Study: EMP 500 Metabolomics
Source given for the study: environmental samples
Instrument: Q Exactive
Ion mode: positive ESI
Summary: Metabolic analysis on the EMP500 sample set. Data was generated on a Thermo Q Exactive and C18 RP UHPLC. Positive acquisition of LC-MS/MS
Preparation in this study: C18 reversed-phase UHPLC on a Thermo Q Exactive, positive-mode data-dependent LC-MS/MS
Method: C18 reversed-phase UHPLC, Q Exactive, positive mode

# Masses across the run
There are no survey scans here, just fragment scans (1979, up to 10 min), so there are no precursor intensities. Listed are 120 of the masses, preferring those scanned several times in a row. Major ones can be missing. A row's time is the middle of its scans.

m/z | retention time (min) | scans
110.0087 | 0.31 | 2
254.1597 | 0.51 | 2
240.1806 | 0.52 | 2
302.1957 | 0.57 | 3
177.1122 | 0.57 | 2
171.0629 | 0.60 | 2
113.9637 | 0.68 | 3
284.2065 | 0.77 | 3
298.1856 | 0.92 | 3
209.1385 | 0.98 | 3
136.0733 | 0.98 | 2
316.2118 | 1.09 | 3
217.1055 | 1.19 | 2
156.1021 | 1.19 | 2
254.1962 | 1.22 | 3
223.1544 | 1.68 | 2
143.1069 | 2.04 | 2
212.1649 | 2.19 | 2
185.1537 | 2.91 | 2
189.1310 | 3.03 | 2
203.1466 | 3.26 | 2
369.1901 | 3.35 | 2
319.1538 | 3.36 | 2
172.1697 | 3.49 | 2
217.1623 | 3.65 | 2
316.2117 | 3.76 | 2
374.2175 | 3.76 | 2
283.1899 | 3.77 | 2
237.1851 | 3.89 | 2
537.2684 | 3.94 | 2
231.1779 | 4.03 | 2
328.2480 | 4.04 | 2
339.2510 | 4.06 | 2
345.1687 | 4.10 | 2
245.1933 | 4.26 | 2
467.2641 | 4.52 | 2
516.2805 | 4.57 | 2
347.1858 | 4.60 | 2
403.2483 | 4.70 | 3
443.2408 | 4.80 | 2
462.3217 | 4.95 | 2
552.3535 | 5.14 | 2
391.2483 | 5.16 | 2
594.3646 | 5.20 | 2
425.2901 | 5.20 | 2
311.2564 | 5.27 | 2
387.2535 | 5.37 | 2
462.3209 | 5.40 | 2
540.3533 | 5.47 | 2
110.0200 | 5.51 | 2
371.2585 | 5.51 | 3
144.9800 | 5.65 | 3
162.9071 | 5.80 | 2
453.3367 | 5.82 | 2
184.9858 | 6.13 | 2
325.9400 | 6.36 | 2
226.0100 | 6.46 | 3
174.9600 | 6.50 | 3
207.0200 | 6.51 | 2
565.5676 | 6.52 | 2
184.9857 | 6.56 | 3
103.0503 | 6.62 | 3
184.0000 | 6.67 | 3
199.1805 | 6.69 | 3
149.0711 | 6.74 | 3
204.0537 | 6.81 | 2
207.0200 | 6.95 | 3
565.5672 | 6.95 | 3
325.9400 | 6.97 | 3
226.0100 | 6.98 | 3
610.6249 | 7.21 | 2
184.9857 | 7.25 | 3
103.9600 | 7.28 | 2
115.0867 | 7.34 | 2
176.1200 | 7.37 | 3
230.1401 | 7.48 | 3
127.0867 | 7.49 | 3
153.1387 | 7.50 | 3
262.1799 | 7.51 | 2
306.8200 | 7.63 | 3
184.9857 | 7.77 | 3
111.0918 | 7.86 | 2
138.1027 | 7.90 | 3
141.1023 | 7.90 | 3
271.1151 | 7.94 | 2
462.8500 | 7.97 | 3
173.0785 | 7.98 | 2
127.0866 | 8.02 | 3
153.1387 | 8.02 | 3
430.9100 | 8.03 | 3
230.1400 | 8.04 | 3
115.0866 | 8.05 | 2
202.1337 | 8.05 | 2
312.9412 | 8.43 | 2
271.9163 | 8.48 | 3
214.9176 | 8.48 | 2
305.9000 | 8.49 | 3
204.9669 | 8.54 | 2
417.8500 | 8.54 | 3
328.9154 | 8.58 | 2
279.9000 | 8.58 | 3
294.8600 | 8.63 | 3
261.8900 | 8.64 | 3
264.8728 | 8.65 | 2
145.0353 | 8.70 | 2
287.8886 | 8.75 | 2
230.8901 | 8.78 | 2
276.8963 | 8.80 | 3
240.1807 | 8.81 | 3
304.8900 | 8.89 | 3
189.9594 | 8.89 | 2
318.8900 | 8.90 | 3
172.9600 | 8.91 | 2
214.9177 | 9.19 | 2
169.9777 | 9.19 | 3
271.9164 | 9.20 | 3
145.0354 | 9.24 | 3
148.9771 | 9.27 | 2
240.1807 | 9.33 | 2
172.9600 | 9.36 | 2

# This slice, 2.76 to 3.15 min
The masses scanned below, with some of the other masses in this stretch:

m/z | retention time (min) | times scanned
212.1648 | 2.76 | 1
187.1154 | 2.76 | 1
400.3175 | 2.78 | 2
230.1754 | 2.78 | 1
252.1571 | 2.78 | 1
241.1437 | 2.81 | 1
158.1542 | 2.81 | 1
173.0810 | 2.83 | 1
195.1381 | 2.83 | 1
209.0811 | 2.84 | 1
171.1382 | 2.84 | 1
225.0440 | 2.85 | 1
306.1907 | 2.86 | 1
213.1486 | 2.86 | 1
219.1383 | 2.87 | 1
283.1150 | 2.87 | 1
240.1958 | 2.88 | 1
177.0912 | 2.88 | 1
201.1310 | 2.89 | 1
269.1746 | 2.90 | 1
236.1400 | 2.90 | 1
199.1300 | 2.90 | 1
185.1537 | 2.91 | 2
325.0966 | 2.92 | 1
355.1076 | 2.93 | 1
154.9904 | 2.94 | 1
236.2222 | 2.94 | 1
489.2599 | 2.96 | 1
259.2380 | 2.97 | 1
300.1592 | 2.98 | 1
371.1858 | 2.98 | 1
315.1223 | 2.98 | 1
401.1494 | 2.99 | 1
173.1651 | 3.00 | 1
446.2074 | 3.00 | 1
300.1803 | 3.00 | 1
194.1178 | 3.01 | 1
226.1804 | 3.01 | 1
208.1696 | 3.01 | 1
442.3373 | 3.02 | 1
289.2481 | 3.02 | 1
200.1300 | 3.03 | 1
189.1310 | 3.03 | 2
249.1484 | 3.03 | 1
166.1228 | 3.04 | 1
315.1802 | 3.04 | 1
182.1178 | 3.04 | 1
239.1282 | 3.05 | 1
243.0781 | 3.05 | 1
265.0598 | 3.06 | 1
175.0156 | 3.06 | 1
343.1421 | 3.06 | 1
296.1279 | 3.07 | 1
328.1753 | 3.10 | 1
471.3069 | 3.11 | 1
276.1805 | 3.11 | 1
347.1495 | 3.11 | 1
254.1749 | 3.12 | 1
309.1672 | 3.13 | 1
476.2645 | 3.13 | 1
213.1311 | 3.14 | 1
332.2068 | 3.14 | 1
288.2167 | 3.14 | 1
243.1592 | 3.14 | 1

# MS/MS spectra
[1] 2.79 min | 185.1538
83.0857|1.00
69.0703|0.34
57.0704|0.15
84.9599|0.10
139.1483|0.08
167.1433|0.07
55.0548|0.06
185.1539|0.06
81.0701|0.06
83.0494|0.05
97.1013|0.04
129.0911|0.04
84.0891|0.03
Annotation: The ion is C11H21O2+.
Assigned peaks: 185.1539 = precursor | 167.1433 = C11H19O+ (H2O lost) | 139.1483 = C10H19+ (CH2O2 lost) | 97.1013 = C7H13+ (C4H8O2 lost) | 83.0857 = C6H11+ | 83.0494 = C5H7O+ | 81.0701 = C6H9+ | 69.0703 = C5H9+ | 57.0704 = C4H9+ | 55.0548 = C4H7+

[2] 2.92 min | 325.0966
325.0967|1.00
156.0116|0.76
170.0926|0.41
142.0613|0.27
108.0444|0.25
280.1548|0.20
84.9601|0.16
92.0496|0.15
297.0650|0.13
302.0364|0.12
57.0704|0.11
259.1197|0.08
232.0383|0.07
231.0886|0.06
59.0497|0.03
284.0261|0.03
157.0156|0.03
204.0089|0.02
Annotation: C13H17N4O4S+; most likely C13H16N4O4S as [M+H]+. No structure assigned. Class: Benzene and substituted derivatives.
Assigned peaks: 325.0967 = precursor | 297.0650 = C11H13N4O4S+ (C2H4 lost) | 259.1197 = C13H15N4O2+ (H2O2S lost) | 232.0383 = C7H10N3O4S+ (C6H7N lost) | 231.0886 = C11H11N4O2+ (C2H6O2S lost) | 170.0926 = C7H12N3O2+ | 156.0116 = C6H6NO2S+ | 142.0613 = C5H8N3O2+ | 108.0444 = C6H6NO+ | 92.0496 = C6H6N+ | 59.0497 = C3H7O+ | 57.0704 = C4H9+
Ranked candidates for C13H16N4O4S [M+H]+: CCOc1nc(NS(=O)(=O)c2ccc(N)cc2)cc(OC)n1 (in silico) 0.09 | CCOc1cc(NS(=O)(=O)c2ccc(N)cc2)nc(OC)n1 (in silico) 0.05 | CCOc1cc(OC)nc(NS(=O)(=O)c2ccc(N)cc2)n1 (in silico) 0.03 | not listed 0.83

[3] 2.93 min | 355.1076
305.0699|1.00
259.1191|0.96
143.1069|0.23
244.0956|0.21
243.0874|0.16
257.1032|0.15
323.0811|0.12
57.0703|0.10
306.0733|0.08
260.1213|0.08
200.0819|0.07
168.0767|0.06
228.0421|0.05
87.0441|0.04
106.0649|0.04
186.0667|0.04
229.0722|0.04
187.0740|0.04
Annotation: C14H19N4O5S+; most likely C14H18N4O5S as [M+H]+. No structure assigned.
Assigned peaks: 323.0811 = C13H15N4O4S+ (CH4O lost) | 305.0699 = C13H13N4O3S+ | 259.1191 = C13H15N4O2+ (CH4O3S lost) | 257.1032 = C13H13N4O2+ | 244.0956 = C12H12N4O2+• | 243.0874 = C12H11N4O2+ | 200.0819 = C11H10N3O+ | 168.0767 = C7H10N3O2+ | 143.1069 = C8H15O2+ | 106.0649 = C7H8N+ | 87.0441 = C4H7O2+ | 57.0703 = C4H9+

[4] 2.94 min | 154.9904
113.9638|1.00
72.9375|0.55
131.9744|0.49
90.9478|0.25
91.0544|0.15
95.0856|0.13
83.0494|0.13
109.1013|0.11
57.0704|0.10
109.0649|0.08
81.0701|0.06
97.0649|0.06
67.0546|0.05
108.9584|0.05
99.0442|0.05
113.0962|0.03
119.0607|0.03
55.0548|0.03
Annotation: Reads as inorganic or metal-containing ion.

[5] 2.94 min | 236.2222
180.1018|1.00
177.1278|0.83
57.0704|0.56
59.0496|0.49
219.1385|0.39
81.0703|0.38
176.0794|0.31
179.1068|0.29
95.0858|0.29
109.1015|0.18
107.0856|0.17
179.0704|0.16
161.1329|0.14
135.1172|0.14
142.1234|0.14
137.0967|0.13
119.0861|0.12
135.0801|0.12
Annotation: No annotation.

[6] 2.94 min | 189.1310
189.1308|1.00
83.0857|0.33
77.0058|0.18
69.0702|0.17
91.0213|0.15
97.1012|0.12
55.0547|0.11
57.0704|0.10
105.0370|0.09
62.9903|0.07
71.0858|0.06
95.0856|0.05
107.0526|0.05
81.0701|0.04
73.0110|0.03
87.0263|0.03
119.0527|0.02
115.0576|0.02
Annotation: C10H21OS+; most likely C10H20OS as [M+H]+. No structure assigned.
Assigned peaks: 189.1308 = precursor | 119.0527 = C5H11OS+ (C5H10 lost) | 115.0576 = C6H11S+ (C4H10O lost) | 107.0526 = C4H11OS+ (C6H10 lost) | 105.0370 = C4H9OS+ (C6H12 lost) | 97.1012 = C7H13+ (C3H8OS lost) | 95.0856 = C7H11+ | 91.0213 = C3H7OS+ (C7H14 lost) | 87.0263 = C4H7S+ | 83.0857 = C6H11+ | 81.0701 = C6H9+ | 77.0058 = C2H5OS+ | 73.0110 = C3H5S+ | 71.0858 = C5H11+ | 69.0702 = C5H9+ | 62.9903 = CH3OS+ | 57.0704 = C4H9+ | 55.0547 = C4H7+

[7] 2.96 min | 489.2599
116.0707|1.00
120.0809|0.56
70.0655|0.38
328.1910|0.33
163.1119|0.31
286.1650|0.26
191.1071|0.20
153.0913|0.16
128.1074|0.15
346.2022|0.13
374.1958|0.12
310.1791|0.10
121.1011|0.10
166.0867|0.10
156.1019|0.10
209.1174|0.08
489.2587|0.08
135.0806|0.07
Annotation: Best ion formula, uncertain: C26H37N2O7+.
Assigned peaks: 489.2587 = precursor | 374.1958 = C21H28NO5+ | 346.2022 = C20H28NO4+ | 328.1910 = C20H26NO3+ | 310.1791 = C20H24NO2+ | 286.1650 = C14H24NO5+ | 209.1174 = C12H17O3+ | 191.1071 = C12H15O2+ | 166.0867 = C9H12NO2+ | 163.1119 = C11H15O+ | 156.1019 = C8H14NO2+ | 153.0913 = C9H13O2+ | 135.0806 = C9H11O+ | 128.1074 = C7H14NO+ | 121.1011 = C9H13+ | 120.0809 = C8H10N+ | 116.0707 = C5H10NO2+ | 70.0655 = C4H8N+

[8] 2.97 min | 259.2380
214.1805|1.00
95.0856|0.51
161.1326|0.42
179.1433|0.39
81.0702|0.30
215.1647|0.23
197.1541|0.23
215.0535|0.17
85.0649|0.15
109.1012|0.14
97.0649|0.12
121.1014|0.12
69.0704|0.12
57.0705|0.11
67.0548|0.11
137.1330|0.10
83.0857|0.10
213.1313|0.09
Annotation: C14H31N2O2+; most likely C14H30N2O2 as [M+H]+. No structure assigned. This scan alone may not settle the call.
Assigned peaks: 214.1805 = C12H24NO2+ (C2H7N lost) | 137.1330 = C10H17+ | 121.1014 = C9H13+ | 109.1012 = C8H13+ | 97.0649 = C6H9O+ | 95.0856 = C7H11+ | 85.0649 = C5H9O+ | 83.0857 = C6H11+ | 81.0702 = C6H9+ | 69.0704 = C5H9+ | 67.0548 = C5H7+ | 57.0705 = C4H9+

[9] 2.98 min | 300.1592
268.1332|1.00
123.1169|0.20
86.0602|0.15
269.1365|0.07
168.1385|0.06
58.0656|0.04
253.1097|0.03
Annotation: C18H22NO3+; most likely C18H21NO3 as [M+H]+. No structure assigned.
Assigned peaks: 268.1332 = C17H18NO2+ (CH4O lost) | 168.1385 = C10H18NO+ | 123.1169 = C9H15+ | 86.0602 = C4H8NO+ | 58.0656 = C3H8N+
Ranked candidates for C18H21NO3 [M+H]+: COC(=O)C1=C(O)C(=Cc2ccc(C(C)(C)C)cc2)N=C1C 0.32 | not listed 0.68

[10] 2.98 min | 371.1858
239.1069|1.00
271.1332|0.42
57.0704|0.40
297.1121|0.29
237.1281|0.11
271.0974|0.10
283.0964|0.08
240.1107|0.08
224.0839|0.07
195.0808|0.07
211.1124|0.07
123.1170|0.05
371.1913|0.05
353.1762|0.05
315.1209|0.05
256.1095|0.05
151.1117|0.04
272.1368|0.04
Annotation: Best ion formula, uncertain: C22H27O5+.
Assigned peaks: 353.1762 = C22H25O4+ (H2O lost) | 315.1209 = C18H19O5+ (C4H8 lost) | 297.1121 = C18H17O4+ (C4H10O lost) | 283.0964 = C17H15O4+ (C5H12O lost) | 271.1332 = C17H19O3+ | 271.0974 = C16H15O4+ | 239.1069 = C16H15O2+ | 237.1281 = C17H17O+ | 211.1124 = C15H15O+ | 195.0808 = C14H11O+ | 151.1117 = C10H15O+ | 123.1170 = C9H15+ | 57.0704 = C4H9+

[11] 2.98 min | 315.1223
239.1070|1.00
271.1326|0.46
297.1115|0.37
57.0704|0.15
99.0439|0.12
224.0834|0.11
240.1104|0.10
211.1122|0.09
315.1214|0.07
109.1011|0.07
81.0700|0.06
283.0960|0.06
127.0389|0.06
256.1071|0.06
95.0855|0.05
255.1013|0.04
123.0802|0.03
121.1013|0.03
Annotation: C18H19O5+; most likely C18H18O5 as [M+H]+. No structure assigned.
Assigned peaks: 315.1214 = precursor | 297.1115 = C18H17O4+ (H2O lost) | 283.0960 = C17H15O4+ (CH4O lost) | 271.1326 = C17H19O3+ (CO2 lost) | 239.1070 = C16H15O2+ (C2H4O3 lost) | 224.0834 = C15H12O2+• | 211.1122 = C15H15O+ | 127.0389 = C6H7O3+ | 109.1011 = C8H13+ | 99.0439 = C5H7O2+ | 95.0855 = C7H11+ | 81.0700 = C6H9+ | 57.0704 = C4H9+

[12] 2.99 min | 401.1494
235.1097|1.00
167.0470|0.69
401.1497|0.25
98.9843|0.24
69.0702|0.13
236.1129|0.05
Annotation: Tentatively CC1(C)COP(=O)(OCC(C)(C)COP2(=O)OCC(C)(C)CO2)OC1 or a related isomer (C15H30O8P2, [M+H]+).
Assigned peaks: 401.1497 = precursor | 235.1097 = C10H20O4P+ | 167.0470 = C5H12O4P+ | 98.9843 = H4O4P+ | 69.0702 = C5H9+
Ranked candidates for C15H30O8P2 [M+H]+: CC1(C)COP(=O)(OCC(C)(C)COP2(=O)OCC(C)(C)CO2)OC1 0.37 | CC1(C)COP(=O)(OCCCCCOP2(=O)OCC(C)(C)CO2)OC1 (in silico) 0.05 | not listed 0.58

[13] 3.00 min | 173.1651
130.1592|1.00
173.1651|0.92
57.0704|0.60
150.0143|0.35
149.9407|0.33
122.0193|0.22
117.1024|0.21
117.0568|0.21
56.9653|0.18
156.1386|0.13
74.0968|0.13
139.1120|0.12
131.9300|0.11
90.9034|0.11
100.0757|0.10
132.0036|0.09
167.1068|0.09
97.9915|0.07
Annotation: Tentatively 1,1-dibutylurea, CCCCN(CCCC)C(N)=O or a related isomer (C9H20N2O, [M+H]+).
Assigned peaks: 173.1651 = precursor | 156.1386 = C9H18NO+ (NH3 lost) | 130.1592 = C8H20N+ (HNCO lost) | 117.1024 = C5H13N2O+ (C4H8 lost) | 100.0757 = C5H10NO+ (C4H11N lost) | 74.0968 = C4H12N+ (C5H9NO lost) | 57.0704 = C4H9+
Ranked candidates for C9H20N2O [M+H]+: 1,1-dibutylurea, CCCCN(CCCC)C(N)=O 0.23 | not listed 0.77

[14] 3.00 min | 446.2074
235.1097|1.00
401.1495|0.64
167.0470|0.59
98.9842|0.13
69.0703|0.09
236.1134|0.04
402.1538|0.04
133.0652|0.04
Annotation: Losses from the precursor: C2H7N to 401.1495. By mass alone: 69.0703 C5H9+.

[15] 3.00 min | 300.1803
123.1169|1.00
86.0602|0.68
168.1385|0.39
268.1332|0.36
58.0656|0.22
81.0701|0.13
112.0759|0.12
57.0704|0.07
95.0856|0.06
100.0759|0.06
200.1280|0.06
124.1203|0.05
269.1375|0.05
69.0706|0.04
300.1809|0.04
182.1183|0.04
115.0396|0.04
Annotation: The ion is C15H26NO5+.
Assigned peaks: 300.1809 = precursor | 200.1280 = C10H18NO3+ | 168.1385 = C10H18NO+ | 123.1169 = C9H15+ | 112.0759 = C6H10NO+ | 100.0759 = C5H10NO+ | 95.0856 = C7H11+ | 86.0602 = C4H8NO+ | 81.0701 = C6H9+ | 69.0706 = C5H9+ | 58.0656 = C3H8N+ | 57.0704 = C4H9+

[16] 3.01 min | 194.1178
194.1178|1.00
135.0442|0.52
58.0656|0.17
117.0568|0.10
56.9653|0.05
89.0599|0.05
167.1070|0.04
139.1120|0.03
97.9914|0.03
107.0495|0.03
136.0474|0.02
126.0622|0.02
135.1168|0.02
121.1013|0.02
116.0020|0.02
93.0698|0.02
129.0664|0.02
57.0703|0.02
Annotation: C11H16NO2+; most likely C11H16NO2 as [M]+. No structure assigned.
Assigned peaks: 194.1178 = precursor | 167.1070 = C10H15O2+ (HCN lost) | 139.1120 = C9H15O+ (C2HNO lost) | 135.1168 = C10H15+ (CHNO2 lost) | 135.0442 = C8H7O2+ (C3H9N lost) | 121.1013 = C9H13+ (C2H3NO2 lost) | 117.0568 = C8H7N+• | 107.0495 = C7H7O+ (C4H9NO lost) | 58.0656 = C3H8N+
Ranked candidates for C11H16NO2 [M]+: (4-carboxyphenyl)methyl-trimethylazanium, C[N+](C)(C)Cc1ccc(C(=O)O)cc1 0.55 | (3-carboxyphenyl)methyl-trimethylazanium, C[N+](C)(C)Cc1cccc(C(=O)O)c1 0.06 | not listed 0.39

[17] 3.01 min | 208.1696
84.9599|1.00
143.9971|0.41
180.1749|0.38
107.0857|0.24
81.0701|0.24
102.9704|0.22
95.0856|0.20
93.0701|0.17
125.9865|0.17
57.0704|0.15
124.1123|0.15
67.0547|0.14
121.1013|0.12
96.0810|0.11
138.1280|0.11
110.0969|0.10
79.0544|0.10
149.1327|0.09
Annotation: Best ion formula, uncertain: C13H22NO+.
Assigned peaks: 180.1749 = C12H22N+ (CO lost) | 149.1327 = C11H17+ (C2H5NO lost) | 138.1280 = C9H16N+ (C4H6O lost) | 124.1123 = C8H14N+ (C5H8O lost) | 121.1013 = C9H13+ (C4H9NO lost) | 110.0969 = C7H12N+ (C6H10O lost) | 107.0857 = C8H11+ | 96.0810 = C6H10N+ | 95.0856 = C7H11+ | 93.0701 = C7H9+ | 81.0701 = C6H9+ | 79.0544 = C6H7+ | 67.0547 = C5H7+ | 57.0704 = C4H9+
Ranked candidates for C13H23NO2 [M+H-H2O]+: 12-cyanododecanoic acid, N#CCCCCCCCCCCCC(=O)O 0.12 | not listed 0.88

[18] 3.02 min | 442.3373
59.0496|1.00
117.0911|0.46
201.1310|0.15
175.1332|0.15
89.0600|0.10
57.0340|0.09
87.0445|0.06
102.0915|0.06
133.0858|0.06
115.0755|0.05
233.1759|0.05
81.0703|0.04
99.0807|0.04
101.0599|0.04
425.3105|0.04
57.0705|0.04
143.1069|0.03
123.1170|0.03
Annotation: [M+NH4]+ of C21H44O8, probably PPG (7), CC(O)COC(C)COC(C)COC(C)COC(C)COC(C)COC(C)CO.
Assigned peaks: 233.1759 = C12H25O4+ | 175.1332 = C9H19O3+ | 133.0858 = C6H13O3+ | 117.0911 = C6H13O2+ | 115.0755 = C6H11O2+ | 89.0600 = C4H9O2+ (*COC(C)CO) | 87.0445 = C4H7O2+ | 59.0496 = C3H7O+ | 57.0340 = C3H5O+
Ranked candidates for C21H44O8 [M+NH4]+: PPG (7), CC(O)COC(C)COC(C)COC(C)COC(C)COC(C)COC(C)CO 0.83 | CC(O)COCC(C)OCC(C)OCC(C)OCC(C)OCC(C)OCC(C)O 0.03 | not listed 0.14

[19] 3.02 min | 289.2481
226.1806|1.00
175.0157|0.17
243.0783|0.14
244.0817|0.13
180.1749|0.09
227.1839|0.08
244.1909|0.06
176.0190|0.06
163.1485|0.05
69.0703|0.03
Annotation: Best ion formula, uncertain: C15H33N2O3+.
Assigned peaks: 244.1909 = C13H26NO3+ (C2H7N lost) | 226.1806 = C13H24NO2+ | 180.1749 = C12H22N+ | 163.1485 = C12H19+

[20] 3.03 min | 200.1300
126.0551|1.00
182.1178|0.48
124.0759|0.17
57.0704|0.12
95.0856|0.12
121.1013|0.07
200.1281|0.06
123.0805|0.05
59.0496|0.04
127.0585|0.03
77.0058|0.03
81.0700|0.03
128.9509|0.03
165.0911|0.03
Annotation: C10H18NO3+; most likely C10H17NO3 as [M+H]+. No structure assigned.
Assigned peaks: 200.1281 = precursor | 182.1178 = C10H16NO2+ (H2O lost) | 126.0551 = C6H8NO2+ (C4H10O lost) | 124.0759 = C7H10NO+ (C3H8O2 lost) | 123.0805 = C8H11O+ (C2H7NO2 lost) | 121.1013 = C9H13+ (CH5NO3 lost) | 95.0856 = C7H11+ | 59.0496 = C3H7O+ | 57.0704 = C4H9+

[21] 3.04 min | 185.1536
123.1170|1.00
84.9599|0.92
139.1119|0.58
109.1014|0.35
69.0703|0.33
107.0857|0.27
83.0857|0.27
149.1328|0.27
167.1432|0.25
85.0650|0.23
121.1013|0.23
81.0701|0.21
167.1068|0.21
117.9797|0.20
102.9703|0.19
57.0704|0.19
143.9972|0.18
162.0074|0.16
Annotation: C11H21O2+; most likely C11H20O2 as [M+H]+. No structure assigned.
Assigned peaks: 167.1432 = C11H19O+ (H2O lost) | 149.1328 = C11H17+ (2 H2O lost) | 139.1119 = C9H15O+ (C2H6O lost) | 123.1170 = C9H15+ (C2H6O2 lost) | 121.1013 = C9H13+ | 109.1014 = C8H13+ (C3H8O2 lost) | 107.0857 = C8H11+ | 85.0650 = C5H9O+ | 83.0857 = C6H11+ | 81.0701 = C6H9+ | 69.0703 = C5H9+ | 57.0704 = C4H9+
Ranked candidates for C11H20O2 [M+H]+: undecane-2,9-dione, CCC(=O)CCCCCCC(C)=O 0.10 | CCC(=O)C1(C)CC(O)CC1(C)C 0.04 | not listed 0.86

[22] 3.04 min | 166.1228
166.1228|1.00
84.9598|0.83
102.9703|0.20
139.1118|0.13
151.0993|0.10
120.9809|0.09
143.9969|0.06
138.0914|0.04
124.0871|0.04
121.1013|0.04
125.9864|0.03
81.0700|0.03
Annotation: Best ion formula, uncertain: C10H16NO+.

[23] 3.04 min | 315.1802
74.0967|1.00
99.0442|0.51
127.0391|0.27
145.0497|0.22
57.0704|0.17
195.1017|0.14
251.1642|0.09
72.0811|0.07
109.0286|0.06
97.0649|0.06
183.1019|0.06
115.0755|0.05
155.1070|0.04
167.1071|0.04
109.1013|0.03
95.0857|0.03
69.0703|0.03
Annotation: By mass alone: 74.0967 C4H12N+, 72.0811 C4H10N+, 57.0704 C4H9+.

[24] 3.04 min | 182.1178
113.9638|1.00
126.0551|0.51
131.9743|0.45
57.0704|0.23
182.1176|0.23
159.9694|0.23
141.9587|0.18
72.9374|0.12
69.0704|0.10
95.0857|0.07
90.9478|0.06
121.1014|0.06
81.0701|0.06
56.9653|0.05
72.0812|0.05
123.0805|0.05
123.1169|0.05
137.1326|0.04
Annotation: C10H16NO2+; most likely C10H15NO2 as [M+H]+. No structure assigned. Much of the strong signal is not assigned to this ion.

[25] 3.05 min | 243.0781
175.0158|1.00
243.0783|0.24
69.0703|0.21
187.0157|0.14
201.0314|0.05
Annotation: C11H16O4P+; most likely C11H15O4P as [M+H]+. No structure assigned.
Assigned peaks: 243.0783 = precursor | 201.0314 = C8H10O4P+ (C3H6 lost) | 187.0157 = C7H8O4P+ (C4H8 lost) | 175.0158 = C6H8O4P+ (C5H8 lost) | 69.0703 = C5H9+
Ranked candidates for C11H15O4P [M+H]+: CC1(C)COP(=O)(Oc2ccccc2)OC1 0.49 | CC1(C)CCOP(=O)(Oc2ccccc2)O1 0.08 | CC1CC(C)OP(=O)(Oc2ccccc2)O1 0.03 | not listed 0.40

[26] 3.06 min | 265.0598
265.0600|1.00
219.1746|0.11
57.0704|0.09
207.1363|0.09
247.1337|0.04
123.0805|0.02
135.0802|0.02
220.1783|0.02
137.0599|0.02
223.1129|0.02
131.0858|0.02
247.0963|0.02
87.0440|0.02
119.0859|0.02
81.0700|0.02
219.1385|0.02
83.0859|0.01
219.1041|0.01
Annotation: Elutes with scan 25, and together they fit one molecule, C11H15O4P, as [M+H]+ there and [M+Na]+ here. The ion is then C11H15NaO4P+.

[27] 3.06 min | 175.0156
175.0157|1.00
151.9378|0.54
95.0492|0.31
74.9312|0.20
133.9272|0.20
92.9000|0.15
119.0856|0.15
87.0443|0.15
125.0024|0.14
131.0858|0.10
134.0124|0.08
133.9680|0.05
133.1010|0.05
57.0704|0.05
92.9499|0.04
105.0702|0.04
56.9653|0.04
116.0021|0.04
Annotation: Best ion formula, uncertain: C6H8O4P+. The call may need more than this one scan.

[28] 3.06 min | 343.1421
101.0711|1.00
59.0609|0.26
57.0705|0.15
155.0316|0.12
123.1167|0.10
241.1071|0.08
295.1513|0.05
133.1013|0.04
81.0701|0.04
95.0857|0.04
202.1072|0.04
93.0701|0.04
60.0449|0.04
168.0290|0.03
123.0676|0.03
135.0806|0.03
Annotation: By mass alone: 123.1167 C9H15+, 101.0711 C4H9N2O+, 59.0609 C2H7N2+, 57.0705 C4H9+.

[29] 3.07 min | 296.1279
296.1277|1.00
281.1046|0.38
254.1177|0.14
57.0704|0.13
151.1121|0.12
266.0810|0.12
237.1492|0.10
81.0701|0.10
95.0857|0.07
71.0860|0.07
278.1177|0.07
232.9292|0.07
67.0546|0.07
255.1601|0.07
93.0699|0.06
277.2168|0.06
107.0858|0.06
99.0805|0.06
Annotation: C18H18NO3+; most likely C18H17NO3 as [M+H]+. No structure assigned.
Assigned peaks: 296.1277 = precursor | 281.1046 = C17H15NO3+• | 278.1177 = C18H16NO2+ (H2O lost) | 266.0810 = C16H12NO3+ (C2H6 lost) | 254.1177 = C16H16NO2+ (C2H2O lost) | 107.0858 = C8H11+ | 99.0805 = C6H11O+ | 95.0857 = C7H11+ | 93.0699 = C7H9+ | 81.0701 = C6H9+ | 71.0860 = C5H11+ | 67.0546 = C5H7+ | 57.0704 = C4H9+

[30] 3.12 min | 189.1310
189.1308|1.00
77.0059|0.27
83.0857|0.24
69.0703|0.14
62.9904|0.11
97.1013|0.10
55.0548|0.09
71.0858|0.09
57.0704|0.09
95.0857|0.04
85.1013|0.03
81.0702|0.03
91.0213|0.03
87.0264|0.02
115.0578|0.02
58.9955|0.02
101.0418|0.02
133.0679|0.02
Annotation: C10H21OS+; most likely C10H20OS as [M+H]+. No structure assigned.
Assigned peaks: 189.1308 = precursor | 133.0679 = C6H13OS+ (C4H8 lost) | 115.0578 = C6H11S+ (C4H10O lost) | 101.0418 = C5H9S+ (C5H12O lost) | 97.1013 = C7H13+ (C3H8OS lost) | 95.0857 = C7H11+ | 91.0213 = C3H7OS+ (C7H14 lost) | 87.0264 = C4H7S+ | 85.1013 = C6H13+ | 83.0857 = C6H11+ | 81.0702 = C6H9+ | 77.0059 = C2H5OS+ | 71.0858 = C5H11+ | 69.0703 = C5H9+ | 62.9904 = CH3OS+ | 58.9955 = C2H3S+ | 57.0704 = C4H9+ | 55.0548 = C4H7+

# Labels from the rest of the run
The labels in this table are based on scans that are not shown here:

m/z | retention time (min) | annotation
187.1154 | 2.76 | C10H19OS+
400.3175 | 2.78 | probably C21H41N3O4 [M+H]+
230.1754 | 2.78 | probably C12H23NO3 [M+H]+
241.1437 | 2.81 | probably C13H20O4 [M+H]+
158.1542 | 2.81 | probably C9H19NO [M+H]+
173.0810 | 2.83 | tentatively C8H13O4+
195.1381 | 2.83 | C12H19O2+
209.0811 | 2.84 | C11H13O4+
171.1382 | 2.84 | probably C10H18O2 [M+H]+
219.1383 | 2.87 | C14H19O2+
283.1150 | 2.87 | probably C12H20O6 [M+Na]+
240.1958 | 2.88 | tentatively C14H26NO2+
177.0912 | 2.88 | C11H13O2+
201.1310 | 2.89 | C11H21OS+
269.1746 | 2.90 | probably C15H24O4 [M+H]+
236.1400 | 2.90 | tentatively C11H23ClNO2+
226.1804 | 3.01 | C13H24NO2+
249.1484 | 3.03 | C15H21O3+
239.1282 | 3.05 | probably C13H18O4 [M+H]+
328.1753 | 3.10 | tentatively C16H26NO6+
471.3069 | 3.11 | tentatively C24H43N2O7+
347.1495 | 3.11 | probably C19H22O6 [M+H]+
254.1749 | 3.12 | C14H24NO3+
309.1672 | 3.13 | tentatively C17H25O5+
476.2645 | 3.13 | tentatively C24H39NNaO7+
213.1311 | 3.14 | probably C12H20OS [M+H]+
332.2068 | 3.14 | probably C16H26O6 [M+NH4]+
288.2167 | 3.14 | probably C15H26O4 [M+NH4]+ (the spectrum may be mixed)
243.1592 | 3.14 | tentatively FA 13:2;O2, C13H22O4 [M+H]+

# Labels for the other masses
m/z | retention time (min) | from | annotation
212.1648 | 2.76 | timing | probably [M+H-H2O]+ of the molecule that gives 230.1754 (C12H23NO3)
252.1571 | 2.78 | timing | probably [M+Na]+ of the molecule that gives 230.1754 (C12H23NO3)
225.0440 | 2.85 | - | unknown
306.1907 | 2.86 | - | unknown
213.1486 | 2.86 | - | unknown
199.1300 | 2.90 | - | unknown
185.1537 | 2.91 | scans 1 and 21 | probably C11H20O2 [M+H]+
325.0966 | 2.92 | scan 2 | probably C13H16N4O4S [M+H]+
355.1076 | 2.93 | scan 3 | probably C14H18N4O5S [M+H]+
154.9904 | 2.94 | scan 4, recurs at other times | probably an inorganic or metal-containing ion (perhaps background, or a peak's tail)
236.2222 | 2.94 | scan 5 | unknown
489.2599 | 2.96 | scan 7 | tentatively C26H37N2O7+
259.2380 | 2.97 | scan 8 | probably C14H30N2O2 [M+H]+
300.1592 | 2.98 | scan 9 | probably C18H21NO3 [M+H]+
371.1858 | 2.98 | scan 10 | tentatively C22H27O5+
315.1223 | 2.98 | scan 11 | probably C18H18O5 [M+H]+
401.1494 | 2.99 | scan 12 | tentatively CC1(C)COP(=O)(OCC(C)(C)COP2(=O)OCC(C)(C)CO2)OC1 or an isomer, C15H30O8P2 [M+H]+, usually a lab contaminant
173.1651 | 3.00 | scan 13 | tentatively 1,1-dibutylurea or an isomer, C9H20N2O [M+H]+
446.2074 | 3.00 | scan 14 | unknown
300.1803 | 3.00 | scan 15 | C15H26NO5+
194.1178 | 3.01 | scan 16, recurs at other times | probably C11H16NO2 [M]+ (perhaps background, or a peak's tail)
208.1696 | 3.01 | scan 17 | tentatively C13H22NO+
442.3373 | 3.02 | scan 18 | likely PPG (7), C21H44O8 [M+NH4]+, usually a lab contaminant
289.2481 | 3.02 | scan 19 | tentatively C15H33N2O3+
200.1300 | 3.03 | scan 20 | probably C10H17NO3 [M+H]+
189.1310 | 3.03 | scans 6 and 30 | probably C10H20OS [M+H]+
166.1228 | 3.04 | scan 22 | tentatively C10H16NO+
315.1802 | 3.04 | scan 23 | unknown
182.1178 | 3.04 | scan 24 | probably C10H15NO2 [M+H]+ (the spectrum may be mixed)
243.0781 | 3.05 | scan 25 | probably C11H15O4P [M+H]+
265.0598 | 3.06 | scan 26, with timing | probably [M+Na]+ of the molecule that gives 243.0781 (C11H15O4P)
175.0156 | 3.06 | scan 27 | tentatively C6H8O4P+
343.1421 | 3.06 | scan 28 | unknown
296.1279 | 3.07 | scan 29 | probably C18H17NO3 [M+H]+
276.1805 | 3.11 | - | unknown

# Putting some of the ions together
- At 2.78 min, 3 masses probably come from one molecule, C12H23NO3: 230.1754 [M+H]+, 252.1571 [M+Na]+ and 212.1648 [M+H-H2O]+.
- At 3.05 min, 2 masses probably come from one molecule, C11H15O4P: 243.0781 [M+H]+ and 265.0598 [M+Na]+.